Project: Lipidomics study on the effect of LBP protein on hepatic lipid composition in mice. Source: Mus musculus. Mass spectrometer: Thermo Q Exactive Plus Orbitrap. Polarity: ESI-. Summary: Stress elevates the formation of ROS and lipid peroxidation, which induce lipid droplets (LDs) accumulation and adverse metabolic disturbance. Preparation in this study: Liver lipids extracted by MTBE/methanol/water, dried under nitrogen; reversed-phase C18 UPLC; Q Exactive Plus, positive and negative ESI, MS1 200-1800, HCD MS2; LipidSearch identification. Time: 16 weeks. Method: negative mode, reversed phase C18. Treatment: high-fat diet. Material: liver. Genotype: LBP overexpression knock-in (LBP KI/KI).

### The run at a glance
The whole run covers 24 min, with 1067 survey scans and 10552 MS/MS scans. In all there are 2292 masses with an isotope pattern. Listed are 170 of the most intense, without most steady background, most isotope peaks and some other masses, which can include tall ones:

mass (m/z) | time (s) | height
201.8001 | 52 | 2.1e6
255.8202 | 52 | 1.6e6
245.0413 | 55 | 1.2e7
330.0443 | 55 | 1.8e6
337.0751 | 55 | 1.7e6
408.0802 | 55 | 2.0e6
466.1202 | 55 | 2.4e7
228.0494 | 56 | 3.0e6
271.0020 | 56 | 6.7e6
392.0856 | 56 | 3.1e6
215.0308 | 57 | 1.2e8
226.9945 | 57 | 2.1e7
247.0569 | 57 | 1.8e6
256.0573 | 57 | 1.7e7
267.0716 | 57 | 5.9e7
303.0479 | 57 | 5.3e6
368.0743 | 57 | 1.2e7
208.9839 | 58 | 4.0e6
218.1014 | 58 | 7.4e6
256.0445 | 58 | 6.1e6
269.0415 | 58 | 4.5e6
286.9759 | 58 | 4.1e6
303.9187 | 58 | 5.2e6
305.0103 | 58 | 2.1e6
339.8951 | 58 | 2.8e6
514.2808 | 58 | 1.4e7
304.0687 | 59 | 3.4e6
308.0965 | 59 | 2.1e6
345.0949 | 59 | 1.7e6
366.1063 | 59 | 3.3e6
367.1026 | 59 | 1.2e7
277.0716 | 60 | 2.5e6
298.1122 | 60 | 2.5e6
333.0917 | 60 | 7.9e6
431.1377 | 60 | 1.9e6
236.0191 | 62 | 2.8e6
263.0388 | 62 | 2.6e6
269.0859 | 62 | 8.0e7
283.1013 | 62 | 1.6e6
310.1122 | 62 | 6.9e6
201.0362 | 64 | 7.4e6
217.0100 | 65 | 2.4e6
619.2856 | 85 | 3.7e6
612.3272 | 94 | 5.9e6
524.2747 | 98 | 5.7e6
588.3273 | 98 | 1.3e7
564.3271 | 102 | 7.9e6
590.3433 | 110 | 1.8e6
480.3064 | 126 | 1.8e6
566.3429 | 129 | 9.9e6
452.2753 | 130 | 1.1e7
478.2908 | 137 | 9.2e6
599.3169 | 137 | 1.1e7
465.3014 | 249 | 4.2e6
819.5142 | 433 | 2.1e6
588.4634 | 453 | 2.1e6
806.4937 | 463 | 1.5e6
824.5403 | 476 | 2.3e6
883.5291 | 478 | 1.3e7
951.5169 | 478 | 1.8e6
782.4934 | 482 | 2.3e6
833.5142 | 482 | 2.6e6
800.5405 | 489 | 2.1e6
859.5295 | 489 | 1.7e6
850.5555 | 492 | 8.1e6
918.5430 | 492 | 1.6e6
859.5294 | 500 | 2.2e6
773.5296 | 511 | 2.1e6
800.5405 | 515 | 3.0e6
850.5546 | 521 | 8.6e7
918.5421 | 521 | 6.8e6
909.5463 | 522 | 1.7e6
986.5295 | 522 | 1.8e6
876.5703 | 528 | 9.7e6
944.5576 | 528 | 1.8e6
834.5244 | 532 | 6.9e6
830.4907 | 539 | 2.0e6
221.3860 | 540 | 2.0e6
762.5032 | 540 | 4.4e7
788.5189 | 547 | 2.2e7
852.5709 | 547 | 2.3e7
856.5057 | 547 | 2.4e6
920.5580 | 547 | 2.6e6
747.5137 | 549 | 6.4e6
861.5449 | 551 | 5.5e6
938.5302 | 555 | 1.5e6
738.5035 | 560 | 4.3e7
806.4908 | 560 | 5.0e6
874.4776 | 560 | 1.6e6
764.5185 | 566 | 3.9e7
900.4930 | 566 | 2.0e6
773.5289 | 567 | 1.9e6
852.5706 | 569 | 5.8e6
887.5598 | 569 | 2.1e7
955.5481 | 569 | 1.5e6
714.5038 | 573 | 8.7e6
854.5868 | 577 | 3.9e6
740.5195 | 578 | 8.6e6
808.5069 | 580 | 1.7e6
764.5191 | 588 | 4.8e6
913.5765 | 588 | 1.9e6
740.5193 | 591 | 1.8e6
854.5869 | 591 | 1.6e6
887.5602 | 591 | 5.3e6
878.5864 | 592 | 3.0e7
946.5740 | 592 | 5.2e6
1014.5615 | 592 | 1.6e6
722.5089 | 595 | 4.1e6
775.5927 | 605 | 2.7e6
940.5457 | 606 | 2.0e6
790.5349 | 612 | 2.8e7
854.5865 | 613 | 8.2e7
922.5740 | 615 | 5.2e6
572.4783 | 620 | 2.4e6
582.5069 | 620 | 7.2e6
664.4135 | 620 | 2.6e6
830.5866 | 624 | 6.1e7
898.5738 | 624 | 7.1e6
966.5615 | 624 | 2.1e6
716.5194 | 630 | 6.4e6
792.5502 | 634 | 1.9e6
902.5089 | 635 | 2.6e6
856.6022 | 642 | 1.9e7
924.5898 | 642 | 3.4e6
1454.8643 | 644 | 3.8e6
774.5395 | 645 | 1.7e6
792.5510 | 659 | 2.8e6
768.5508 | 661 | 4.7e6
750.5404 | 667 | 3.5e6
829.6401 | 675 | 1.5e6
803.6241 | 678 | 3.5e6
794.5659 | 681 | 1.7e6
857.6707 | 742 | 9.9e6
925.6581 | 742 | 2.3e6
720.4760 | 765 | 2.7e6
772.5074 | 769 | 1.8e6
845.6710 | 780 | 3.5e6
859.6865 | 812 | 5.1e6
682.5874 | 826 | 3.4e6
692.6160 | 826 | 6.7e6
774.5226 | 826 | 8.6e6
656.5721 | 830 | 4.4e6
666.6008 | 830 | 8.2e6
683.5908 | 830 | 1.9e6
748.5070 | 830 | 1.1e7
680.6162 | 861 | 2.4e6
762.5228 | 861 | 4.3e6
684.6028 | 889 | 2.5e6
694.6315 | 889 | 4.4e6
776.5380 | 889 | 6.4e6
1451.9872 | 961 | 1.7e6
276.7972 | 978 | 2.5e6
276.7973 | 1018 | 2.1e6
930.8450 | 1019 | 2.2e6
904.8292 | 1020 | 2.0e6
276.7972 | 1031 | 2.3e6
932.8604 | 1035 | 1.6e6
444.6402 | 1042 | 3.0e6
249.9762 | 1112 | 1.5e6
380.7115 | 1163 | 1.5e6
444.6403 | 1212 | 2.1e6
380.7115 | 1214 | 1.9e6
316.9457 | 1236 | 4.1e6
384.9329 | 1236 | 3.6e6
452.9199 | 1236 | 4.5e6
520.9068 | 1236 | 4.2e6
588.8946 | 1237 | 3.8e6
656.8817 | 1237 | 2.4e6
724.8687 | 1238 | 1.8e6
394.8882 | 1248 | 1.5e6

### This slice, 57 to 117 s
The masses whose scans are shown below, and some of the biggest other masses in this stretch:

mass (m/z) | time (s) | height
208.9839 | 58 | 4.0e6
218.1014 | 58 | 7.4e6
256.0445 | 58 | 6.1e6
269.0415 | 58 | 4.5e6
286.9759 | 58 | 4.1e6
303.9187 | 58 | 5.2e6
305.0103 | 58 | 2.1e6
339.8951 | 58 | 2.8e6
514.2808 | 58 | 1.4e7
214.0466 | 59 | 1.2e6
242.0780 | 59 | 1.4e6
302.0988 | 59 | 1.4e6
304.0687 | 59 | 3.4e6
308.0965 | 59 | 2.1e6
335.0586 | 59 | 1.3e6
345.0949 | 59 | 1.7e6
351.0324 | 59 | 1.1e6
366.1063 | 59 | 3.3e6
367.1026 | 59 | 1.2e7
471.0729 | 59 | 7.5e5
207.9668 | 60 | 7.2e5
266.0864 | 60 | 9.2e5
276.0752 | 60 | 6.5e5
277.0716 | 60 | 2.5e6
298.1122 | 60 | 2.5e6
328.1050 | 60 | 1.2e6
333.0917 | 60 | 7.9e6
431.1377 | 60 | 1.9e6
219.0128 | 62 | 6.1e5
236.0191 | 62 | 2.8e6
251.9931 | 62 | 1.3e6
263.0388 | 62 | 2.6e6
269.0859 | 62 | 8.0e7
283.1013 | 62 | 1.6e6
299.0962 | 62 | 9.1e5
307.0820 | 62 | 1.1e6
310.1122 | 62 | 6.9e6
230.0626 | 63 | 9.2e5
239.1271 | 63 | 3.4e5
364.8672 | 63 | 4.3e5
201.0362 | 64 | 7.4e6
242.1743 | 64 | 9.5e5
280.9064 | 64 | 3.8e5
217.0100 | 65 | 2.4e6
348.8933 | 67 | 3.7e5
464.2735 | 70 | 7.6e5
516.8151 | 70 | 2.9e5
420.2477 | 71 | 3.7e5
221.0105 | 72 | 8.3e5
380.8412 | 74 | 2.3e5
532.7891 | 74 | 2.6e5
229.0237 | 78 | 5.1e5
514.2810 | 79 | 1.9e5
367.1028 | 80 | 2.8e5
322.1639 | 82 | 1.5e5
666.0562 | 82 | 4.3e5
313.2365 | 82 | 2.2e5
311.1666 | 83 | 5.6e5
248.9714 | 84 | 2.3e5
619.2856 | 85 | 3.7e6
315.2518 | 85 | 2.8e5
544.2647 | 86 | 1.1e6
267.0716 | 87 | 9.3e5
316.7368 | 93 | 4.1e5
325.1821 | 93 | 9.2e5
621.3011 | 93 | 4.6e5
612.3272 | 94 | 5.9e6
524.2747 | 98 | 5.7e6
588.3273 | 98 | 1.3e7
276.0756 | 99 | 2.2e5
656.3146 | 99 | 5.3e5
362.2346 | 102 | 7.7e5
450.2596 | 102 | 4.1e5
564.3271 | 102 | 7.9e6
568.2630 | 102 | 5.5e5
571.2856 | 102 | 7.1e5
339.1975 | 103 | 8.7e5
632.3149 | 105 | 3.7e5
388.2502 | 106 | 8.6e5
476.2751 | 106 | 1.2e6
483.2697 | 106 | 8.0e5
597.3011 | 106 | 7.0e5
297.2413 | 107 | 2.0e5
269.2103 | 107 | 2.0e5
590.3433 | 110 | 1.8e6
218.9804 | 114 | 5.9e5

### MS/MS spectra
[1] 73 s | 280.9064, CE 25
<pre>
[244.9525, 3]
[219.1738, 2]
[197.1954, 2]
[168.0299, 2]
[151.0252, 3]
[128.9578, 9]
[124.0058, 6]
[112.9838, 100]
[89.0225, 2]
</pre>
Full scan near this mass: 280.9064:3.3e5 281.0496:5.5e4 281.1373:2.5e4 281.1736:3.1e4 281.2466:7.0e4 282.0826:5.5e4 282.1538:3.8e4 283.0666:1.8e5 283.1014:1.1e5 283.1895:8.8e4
Likely inorganic or metal-containing ion. A better scan would help confirm this. Estimated probability 0.78.

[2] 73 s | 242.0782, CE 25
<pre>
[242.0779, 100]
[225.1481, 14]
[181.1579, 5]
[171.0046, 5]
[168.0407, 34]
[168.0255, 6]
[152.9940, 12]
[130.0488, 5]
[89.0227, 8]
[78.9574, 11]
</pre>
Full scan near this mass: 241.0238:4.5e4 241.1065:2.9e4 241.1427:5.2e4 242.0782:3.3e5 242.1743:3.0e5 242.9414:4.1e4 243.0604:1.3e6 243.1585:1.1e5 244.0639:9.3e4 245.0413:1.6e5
The ion is C7H17NO6P-. A better scan would help confirm this.

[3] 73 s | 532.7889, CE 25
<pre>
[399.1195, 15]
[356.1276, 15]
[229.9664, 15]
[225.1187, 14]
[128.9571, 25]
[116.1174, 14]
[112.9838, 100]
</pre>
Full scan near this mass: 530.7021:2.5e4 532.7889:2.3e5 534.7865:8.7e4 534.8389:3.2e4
Likely inorganic or metal-containing ion. A better scan would help confirm this. Estimated probability 0.78.

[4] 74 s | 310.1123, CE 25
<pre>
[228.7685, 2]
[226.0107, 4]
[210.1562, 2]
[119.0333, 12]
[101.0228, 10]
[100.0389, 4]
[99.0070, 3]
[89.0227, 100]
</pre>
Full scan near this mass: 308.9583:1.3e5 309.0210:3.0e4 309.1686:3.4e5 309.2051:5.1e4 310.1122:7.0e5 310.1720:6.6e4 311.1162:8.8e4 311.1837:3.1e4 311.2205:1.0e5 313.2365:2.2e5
Best ion formula, uncertain: C11H20NO9-. Some main peaks are unassigned, so the spectrum may be mixed.

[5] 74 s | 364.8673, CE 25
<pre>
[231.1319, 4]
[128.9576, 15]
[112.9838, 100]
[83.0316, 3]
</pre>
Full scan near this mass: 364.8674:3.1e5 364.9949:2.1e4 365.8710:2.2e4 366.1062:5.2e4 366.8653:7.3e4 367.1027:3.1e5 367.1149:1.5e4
Likely inorganic or metal-containing ion. Estimated probability 0.65.

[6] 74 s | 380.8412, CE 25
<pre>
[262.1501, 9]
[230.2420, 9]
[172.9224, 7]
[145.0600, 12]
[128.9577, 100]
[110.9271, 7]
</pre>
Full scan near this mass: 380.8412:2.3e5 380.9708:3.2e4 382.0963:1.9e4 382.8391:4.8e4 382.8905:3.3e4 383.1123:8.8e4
Likely inorganic or metal-containing ion. Estimated probability 0.65.

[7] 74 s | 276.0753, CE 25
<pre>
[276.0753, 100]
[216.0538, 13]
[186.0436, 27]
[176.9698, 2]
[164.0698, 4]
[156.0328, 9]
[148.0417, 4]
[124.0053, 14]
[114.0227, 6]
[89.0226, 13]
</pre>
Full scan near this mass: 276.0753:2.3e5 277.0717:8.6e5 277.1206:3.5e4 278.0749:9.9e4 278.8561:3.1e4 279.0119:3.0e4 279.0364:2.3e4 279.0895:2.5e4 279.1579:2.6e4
Neutral losses: C2H4O2 to 216.0538, C6H10O5 to 114.0227.

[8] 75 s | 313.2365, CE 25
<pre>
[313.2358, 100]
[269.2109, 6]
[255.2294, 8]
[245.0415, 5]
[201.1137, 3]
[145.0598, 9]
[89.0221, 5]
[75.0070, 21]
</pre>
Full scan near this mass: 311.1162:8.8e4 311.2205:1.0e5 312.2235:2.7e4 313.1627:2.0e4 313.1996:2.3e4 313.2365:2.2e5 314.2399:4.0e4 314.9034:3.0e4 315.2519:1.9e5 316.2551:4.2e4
The ion is C18H33O4-. A better scan would help confirm this.

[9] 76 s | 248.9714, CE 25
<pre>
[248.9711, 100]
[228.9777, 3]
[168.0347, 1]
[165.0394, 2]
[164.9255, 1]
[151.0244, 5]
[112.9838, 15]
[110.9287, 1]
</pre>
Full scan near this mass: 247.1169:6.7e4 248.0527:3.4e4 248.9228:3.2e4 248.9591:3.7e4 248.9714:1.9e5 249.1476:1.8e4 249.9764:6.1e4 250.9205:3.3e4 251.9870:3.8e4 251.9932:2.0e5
Likely inorganic or metal-containing ion. Estimated probability 0.65.

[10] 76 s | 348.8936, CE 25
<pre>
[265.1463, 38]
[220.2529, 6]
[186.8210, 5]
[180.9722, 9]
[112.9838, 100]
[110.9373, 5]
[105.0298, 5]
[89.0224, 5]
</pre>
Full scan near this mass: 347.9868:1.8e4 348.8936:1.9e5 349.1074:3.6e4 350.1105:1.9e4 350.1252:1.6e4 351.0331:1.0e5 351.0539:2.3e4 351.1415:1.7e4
Likely inorganic or metal-containing ion. Estimated probability 0.80.

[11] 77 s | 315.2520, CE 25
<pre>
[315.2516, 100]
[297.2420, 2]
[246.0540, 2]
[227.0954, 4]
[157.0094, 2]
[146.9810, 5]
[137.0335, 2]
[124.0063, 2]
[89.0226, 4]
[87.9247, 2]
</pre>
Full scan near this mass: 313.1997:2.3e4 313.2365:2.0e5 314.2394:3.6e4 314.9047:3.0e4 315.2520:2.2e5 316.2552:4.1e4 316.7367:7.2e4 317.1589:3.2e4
Best ion formula, uncertain: C18H35O4-.

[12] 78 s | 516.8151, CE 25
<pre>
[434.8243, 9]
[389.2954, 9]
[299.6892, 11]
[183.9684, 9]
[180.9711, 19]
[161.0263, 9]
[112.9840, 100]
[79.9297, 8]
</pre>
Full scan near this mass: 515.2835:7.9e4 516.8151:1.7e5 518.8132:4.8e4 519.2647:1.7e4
Likely inorganic or metal-containing ion. Estimated probability 0.65.

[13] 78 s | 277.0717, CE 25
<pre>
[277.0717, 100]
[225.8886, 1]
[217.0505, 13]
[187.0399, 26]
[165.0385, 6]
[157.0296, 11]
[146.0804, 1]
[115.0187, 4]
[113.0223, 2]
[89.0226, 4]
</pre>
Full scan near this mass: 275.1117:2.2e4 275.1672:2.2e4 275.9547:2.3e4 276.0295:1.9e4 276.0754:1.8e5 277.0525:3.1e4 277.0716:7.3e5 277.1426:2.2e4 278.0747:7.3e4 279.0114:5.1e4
Neutral losses: C2H4O2 to 217.0505, C6H10O5 to 115.0187.

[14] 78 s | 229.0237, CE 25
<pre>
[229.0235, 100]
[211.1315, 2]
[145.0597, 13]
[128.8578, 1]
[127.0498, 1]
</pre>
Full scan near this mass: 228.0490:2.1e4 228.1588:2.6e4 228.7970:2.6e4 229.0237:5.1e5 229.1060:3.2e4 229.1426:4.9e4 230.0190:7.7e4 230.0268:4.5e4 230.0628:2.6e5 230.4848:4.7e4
Likely inorganic or metal-containing ion. A better scan would help confirm this. Estimated probability 0.78.

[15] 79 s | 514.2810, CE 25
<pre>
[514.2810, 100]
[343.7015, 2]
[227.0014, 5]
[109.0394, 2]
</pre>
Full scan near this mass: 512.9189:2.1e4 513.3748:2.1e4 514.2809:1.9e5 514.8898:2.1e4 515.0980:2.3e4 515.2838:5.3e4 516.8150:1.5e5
Best ion formula, uncertain: C26H44NO7S-. A better scan would help confirm this.

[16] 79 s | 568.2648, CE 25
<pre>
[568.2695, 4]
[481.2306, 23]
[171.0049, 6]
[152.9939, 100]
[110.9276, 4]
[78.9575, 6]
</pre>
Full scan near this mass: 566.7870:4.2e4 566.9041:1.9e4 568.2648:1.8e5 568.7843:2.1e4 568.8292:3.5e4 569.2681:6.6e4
Tentatively the lipid LPS 22:6 (C28H44NO9P, [M-H]-). Estimated probability 0.55.
Peak assignments:
- 568.2695: C28H43NO9P- (precursor)
- 171.0049: C3H8O6P-
- 152.9939: C3H6O5P-
- 78.9575: O3P-

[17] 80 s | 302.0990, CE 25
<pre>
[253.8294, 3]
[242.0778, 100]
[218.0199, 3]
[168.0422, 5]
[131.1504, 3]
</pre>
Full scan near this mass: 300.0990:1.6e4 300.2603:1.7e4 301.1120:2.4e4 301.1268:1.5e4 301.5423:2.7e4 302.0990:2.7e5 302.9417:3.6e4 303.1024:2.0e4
Likely Glycero-3-phosphocholine, C[N+](C)(C)CCOP(=O)([O-])OCC(O)CO (C8H20NO6P, [M+HCOO]-). Estimated probability 0.73.
Possible structures for C8H20NO6P [M+HCOO]- (probability):
- Glycero-3-phosphocholine, C[N+](C)(C)CCOP(=O)([O-])OCC(O)CO 0.73
- none of these 0.27
Peak assignments:
- 242.0778: C7H17NO6P- (*[N+](C)(C)CCOP(=O)([O-])OCC(O)CO)
- 168.0422: C4H11NO4P-

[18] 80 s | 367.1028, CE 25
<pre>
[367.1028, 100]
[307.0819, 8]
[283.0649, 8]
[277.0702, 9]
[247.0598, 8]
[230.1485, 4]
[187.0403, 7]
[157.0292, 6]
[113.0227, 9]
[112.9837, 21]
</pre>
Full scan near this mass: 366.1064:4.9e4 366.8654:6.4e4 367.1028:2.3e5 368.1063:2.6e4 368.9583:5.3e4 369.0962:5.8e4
Neutral losses: C2H4O2 to 307.0819, C6H12O6 to 187.0403.

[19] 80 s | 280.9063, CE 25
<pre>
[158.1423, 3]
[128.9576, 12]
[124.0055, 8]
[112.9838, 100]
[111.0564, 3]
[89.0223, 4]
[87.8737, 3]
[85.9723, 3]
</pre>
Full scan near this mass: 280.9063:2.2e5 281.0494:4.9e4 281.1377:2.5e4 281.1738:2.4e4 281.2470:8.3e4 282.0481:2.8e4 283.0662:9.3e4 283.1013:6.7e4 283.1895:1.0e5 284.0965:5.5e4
Likely inorganic or metal-containing ion. Estimated probability 0.80.

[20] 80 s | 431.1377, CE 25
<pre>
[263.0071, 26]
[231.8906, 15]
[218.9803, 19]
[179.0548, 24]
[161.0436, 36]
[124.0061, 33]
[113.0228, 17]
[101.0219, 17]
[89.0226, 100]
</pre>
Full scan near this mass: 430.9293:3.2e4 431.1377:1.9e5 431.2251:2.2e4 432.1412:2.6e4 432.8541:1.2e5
Best ion formula, uncertain: C15H27O14-. A better scan would help confirm this. Some main peaks are unassigned, so the spectrum may be mixed.

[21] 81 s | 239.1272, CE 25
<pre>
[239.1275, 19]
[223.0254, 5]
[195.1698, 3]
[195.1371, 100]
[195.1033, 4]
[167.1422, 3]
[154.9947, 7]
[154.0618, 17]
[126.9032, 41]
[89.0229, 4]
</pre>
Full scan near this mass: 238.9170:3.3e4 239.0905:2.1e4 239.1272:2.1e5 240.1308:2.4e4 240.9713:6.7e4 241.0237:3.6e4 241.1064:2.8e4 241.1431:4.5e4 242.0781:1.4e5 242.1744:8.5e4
Likely formula C13H20O4 ([M-H]-, ion C13H19O4-). A better scan would help confirm this. Estimated probability 0.92.
Possible structures for C13H20O4 [M-H]- (probability):
- CC(C)CC(=O)C1=C(O)C(CC(C)C)OC1=O 0.06
- CC(C)(C)C(=O)C1(O)OC(=O)C=C1C(C)(C)C (in silico) 0.06
- none of these 0.88
Peak assignments:
- 239.1275: C13H19O4- (precursor)
- 195.1371: C12H19O2- (loss of CO2)
- 154.0618: C8H10O3-•
- 89.0229: C3H5O3-

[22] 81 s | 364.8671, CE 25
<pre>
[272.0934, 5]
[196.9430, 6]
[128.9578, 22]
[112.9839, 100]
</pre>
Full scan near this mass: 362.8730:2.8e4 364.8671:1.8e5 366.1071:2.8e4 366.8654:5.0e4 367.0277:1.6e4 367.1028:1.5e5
Likely inorganic or metal-containing ion. A better scan would help confirm this. Estimated probability 0.78.

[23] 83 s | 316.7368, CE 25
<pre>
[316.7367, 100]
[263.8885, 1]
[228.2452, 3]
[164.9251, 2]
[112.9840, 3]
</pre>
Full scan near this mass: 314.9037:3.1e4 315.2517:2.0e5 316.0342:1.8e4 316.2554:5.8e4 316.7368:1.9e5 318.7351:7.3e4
Likely inorganic or metal-containing ion. Estimated probability 0.65.

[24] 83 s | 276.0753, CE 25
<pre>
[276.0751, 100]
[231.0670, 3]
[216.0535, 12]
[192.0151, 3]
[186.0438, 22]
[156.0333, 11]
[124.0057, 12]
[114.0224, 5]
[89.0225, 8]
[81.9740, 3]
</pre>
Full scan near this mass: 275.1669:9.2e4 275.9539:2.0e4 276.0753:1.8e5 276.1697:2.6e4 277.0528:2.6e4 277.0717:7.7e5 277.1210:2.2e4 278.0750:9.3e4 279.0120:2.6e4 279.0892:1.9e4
Neutral losses: C2H4O2 to 216.0535, C6H10O5 to 114.0224.

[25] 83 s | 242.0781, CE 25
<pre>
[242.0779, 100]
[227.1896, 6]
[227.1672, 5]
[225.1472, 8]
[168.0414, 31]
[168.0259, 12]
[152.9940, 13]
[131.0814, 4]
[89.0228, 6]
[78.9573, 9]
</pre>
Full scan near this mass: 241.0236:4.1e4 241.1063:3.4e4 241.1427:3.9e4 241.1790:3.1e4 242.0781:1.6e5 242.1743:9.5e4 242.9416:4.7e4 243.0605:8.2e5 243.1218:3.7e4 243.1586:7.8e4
Comes out with scan 17, which has this ion among its fragments, so it may be a piece broken off in the ion source. Going by this scan only: The ion is C7H17NO6P-. A better scan would help confirm this. Estimated probability 0.97.
Peak assignments:
- 242.0779: C7H17NO6P- (precursor)
- 168.0414: C4H11NO4P- (loss of C3H6O2)
- 152.9940: C3H6O5P- (loss of C4H11NO)
- 89.0228: C3H5O3-

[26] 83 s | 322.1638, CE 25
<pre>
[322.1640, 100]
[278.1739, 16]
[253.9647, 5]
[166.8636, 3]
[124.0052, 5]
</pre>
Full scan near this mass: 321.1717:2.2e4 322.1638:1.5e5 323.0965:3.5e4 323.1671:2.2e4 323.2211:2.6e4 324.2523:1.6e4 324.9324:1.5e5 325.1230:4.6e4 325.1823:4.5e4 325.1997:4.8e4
Best ion formula, uncertain: C17H24NO5-. Estimated probability 0.64.
Peak assignments:
- 322.1640: C17H24NO5- (precursor)
- 278.1739: C16H24NO3- (loss of CO2)

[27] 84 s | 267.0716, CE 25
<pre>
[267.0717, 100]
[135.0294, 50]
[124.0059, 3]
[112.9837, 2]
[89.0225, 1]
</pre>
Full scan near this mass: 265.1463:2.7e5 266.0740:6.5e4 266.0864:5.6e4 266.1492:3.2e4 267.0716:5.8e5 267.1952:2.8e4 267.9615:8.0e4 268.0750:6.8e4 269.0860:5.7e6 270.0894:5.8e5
Tentatively Inosine, O=c1nc[nH]c2c1ncn2C1OC(CO)C(O)C1O (C10H12N4O5, [M-H]-). Estimated probability 0.61.
Possible structures for C10H12N4O5 [M-H]- (probability):
- Inosine, O=c1nc[nH]c2c1ncn2C1OC(CO)C(O)C1O 0.61
- none of these 0.39

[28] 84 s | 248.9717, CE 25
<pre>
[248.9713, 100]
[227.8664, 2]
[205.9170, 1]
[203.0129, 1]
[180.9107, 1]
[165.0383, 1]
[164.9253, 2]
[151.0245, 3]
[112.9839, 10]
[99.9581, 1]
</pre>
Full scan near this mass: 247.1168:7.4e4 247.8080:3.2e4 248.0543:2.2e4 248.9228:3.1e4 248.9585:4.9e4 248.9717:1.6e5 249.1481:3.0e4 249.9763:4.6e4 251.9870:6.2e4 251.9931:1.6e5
Likely inorganic or metal-containing ion. Estimated probability 0.65.

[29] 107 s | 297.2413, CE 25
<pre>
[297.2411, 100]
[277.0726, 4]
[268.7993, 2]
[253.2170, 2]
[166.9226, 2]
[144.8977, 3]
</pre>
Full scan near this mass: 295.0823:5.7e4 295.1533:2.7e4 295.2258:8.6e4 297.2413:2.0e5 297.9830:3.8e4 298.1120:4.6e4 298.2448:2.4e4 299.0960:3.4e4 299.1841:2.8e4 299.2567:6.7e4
Best ion formula, uncertain: C18H33O3-. A better scan would help confirm this.

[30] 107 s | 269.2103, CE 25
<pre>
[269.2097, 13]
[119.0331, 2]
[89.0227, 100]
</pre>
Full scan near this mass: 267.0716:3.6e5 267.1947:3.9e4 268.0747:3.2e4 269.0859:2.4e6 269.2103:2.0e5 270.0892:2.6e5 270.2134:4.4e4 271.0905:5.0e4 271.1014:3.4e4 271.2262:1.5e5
The ion is C16H29O3-. A better scan would help confirm this. Some main peaks are unassigned, so the spectrum may be mixed. The spectrum may be mixed.

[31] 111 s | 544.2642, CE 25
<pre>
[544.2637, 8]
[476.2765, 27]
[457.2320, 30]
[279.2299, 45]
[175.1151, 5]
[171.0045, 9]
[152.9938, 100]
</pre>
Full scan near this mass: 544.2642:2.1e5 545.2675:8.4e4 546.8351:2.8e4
Tentatively the lipid LPS 20:4 (C26H44NO9P, [M-H]-). Estimated probability 0.52.
Peak assignments:
- 544.2637: C26H43NO9P- (precursor)
- 457.2320: C23H38O7P- (loss of C3H5NO2)
- 279.2299: C18H31O2-
- 171.0045: C3H8O6P-
- 152.9938: C3H6O5P-

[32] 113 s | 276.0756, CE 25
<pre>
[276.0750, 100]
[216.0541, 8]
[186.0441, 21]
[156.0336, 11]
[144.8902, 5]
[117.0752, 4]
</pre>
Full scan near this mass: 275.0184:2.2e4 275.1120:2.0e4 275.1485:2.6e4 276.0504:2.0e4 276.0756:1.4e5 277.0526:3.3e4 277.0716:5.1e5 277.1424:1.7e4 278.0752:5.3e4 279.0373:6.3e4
Best ion formula, uncertain: C7H20NO6P2-. Estimated probability 0.55.
Peak assignments:
- 276.0750: C7H20NO6P2- (precursor)
- 216.0541: C5H16NO4P2- (loss of C2H4O2)
- 186.0441: C4H14NO3P2- (loss of C3H6O3)

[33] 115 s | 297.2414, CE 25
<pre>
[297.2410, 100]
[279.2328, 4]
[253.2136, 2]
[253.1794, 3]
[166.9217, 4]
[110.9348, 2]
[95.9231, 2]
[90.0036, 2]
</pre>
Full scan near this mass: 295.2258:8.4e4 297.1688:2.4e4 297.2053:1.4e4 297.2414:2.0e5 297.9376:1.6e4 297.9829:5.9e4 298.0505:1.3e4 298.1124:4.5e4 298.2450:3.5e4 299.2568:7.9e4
Best ion formula, uncertain: C18H33O3-.

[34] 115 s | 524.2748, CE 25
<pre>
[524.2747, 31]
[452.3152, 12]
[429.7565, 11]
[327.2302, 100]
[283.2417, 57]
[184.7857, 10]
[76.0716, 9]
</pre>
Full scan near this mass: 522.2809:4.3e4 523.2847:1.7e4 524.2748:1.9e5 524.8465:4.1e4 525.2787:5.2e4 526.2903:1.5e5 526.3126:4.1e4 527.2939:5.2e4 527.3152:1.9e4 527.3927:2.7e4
Tentatively the lipid LPE 22:6 (C27H44NO7P, [M-H]-). Estimated probability 0.59.
Peak assignments:
- 524.2747: C27H43NO7P- (precursor)
- 327.2302: C22H31O2-
- 283.2417: C21H31-

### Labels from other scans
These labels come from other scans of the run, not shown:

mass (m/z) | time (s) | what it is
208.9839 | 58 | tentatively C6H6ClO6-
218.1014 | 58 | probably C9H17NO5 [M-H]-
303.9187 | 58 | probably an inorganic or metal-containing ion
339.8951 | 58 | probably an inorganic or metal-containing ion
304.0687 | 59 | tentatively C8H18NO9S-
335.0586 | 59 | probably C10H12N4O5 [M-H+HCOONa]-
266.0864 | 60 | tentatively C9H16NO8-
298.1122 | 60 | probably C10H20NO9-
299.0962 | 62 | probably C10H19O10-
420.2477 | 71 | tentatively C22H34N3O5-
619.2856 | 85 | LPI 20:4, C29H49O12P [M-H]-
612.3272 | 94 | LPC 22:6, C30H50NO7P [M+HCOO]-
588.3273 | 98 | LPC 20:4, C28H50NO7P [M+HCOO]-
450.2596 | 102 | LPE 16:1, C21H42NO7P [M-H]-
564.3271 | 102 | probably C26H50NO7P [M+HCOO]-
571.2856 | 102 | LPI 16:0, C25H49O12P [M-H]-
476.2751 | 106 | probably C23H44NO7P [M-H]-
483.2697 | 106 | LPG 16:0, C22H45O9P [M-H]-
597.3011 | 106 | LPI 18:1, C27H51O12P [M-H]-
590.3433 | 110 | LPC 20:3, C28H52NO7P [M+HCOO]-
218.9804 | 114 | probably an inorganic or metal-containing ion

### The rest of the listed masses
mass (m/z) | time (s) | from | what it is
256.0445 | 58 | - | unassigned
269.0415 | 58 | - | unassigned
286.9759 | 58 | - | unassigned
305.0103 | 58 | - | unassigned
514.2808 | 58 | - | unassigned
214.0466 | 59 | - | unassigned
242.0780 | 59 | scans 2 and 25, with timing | C7H17NO6P-, probably an in-source fragment of the molecule that gives 302.0988 (likely Glycero-3-phosphocholine)
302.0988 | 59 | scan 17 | likely Glycero-3-phosphocholine, C8H20NO6P [M+HCOO]-
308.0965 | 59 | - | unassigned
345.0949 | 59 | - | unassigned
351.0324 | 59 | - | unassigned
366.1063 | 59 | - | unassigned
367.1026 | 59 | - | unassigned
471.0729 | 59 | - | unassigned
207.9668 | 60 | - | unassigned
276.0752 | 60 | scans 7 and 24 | unassigned
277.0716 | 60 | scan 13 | unassigned
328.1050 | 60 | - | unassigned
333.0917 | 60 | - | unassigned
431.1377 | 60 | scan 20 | tentatively C15H27O14- (the spectrum may be mixed)
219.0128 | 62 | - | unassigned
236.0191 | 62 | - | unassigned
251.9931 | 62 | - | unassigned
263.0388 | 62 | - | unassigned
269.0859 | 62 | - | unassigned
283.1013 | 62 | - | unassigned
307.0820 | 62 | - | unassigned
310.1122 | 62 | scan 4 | tentatively C11H20NO9- (the spectrum may be mixed)
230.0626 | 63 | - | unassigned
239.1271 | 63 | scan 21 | probably C13H20O4 [M-H]-
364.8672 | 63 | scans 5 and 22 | probably an inorganic or metal-containing ion
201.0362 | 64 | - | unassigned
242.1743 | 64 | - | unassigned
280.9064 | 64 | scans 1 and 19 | probably an inorganic or metal-containing ion
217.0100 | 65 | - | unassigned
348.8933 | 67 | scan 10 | probably an inorganic or metal-containing ion
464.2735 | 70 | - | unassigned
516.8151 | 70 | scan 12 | probably an inorganic or metal-containing ion
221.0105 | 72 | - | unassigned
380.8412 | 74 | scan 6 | probably an inorganic or metal-containing ion
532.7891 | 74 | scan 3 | probably an inorganic or metal-containing ion
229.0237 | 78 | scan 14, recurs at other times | probably an inorganic or metal-containing ion (perhaps background, or a peak's tail)
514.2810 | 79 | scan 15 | tentatively C26H44NO7S-
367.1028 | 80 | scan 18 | unassigned
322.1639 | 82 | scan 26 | tentatively C17H24NO5-
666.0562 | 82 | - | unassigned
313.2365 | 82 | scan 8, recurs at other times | probably C18H33O4- (perhaps background, or a peak's tail)
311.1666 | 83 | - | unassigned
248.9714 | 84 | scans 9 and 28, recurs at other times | probably an inorganic or metal-containing ion (perhaps background, or a peak's tail)
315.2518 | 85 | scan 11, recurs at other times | tentatively C18H35O4- (perhaps background, or a peak's tail)
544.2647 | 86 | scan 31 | tentatively LPS 20:4, C26H44NO9P [M-H]-
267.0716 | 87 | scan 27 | tentatively Inosine, C10H12N4O5 [M-H]-
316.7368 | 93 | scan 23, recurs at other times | probably an inorganic or metal-containing ion (perhaps background, or a peak's tail)
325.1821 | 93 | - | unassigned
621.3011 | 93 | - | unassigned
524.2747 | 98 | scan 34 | tentatively LPE 22:6, C27H44NO7P [M-H]-
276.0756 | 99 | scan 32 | tentatively C7H20NO6P2-
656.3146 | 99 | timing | probably [M+HCOO+HCOONa]- of the molecule that gives 588.3273 (LPC 20:4)
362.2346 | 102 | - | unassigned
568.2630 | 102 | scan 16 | tentatively LPS 22:6, C28H44NO9P [M-H]-
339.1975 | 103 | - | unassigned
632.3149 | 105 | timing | probably [M+HCOO+HCOONa]- of the molecule that gives 564.3271 (C26H50NO7P)
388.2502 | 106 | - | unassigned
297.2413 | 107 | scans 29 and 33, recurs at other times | tentatively C18H33O3- (perhaps background, or a peak's tail)
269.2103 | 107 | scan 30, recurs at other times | probably C16H29O3- (the spectrum may be mixed) (perhaps background, or a peak's tail)

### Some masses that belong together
- At 59 s, 2 masses probably come from one molecule, likely Glycero-3-phosphocholine (C8H20NO6P): 302.0988 [M+HCOO]- and 242.0780 fragment.
- At 98 s, 2 masses probably come from one molecule, LPC 20:4 (C28H50NO7P): 588.3273 [M+HCOO]- and 656.3146 [M+HCOO+HCOONa]-.
- At 102 s, 2 masses probably come from one molecule, C26H50NO7P: 564.3271 [M+HCOO]- and 632.3149 [M+HCOO+HCOONa]-.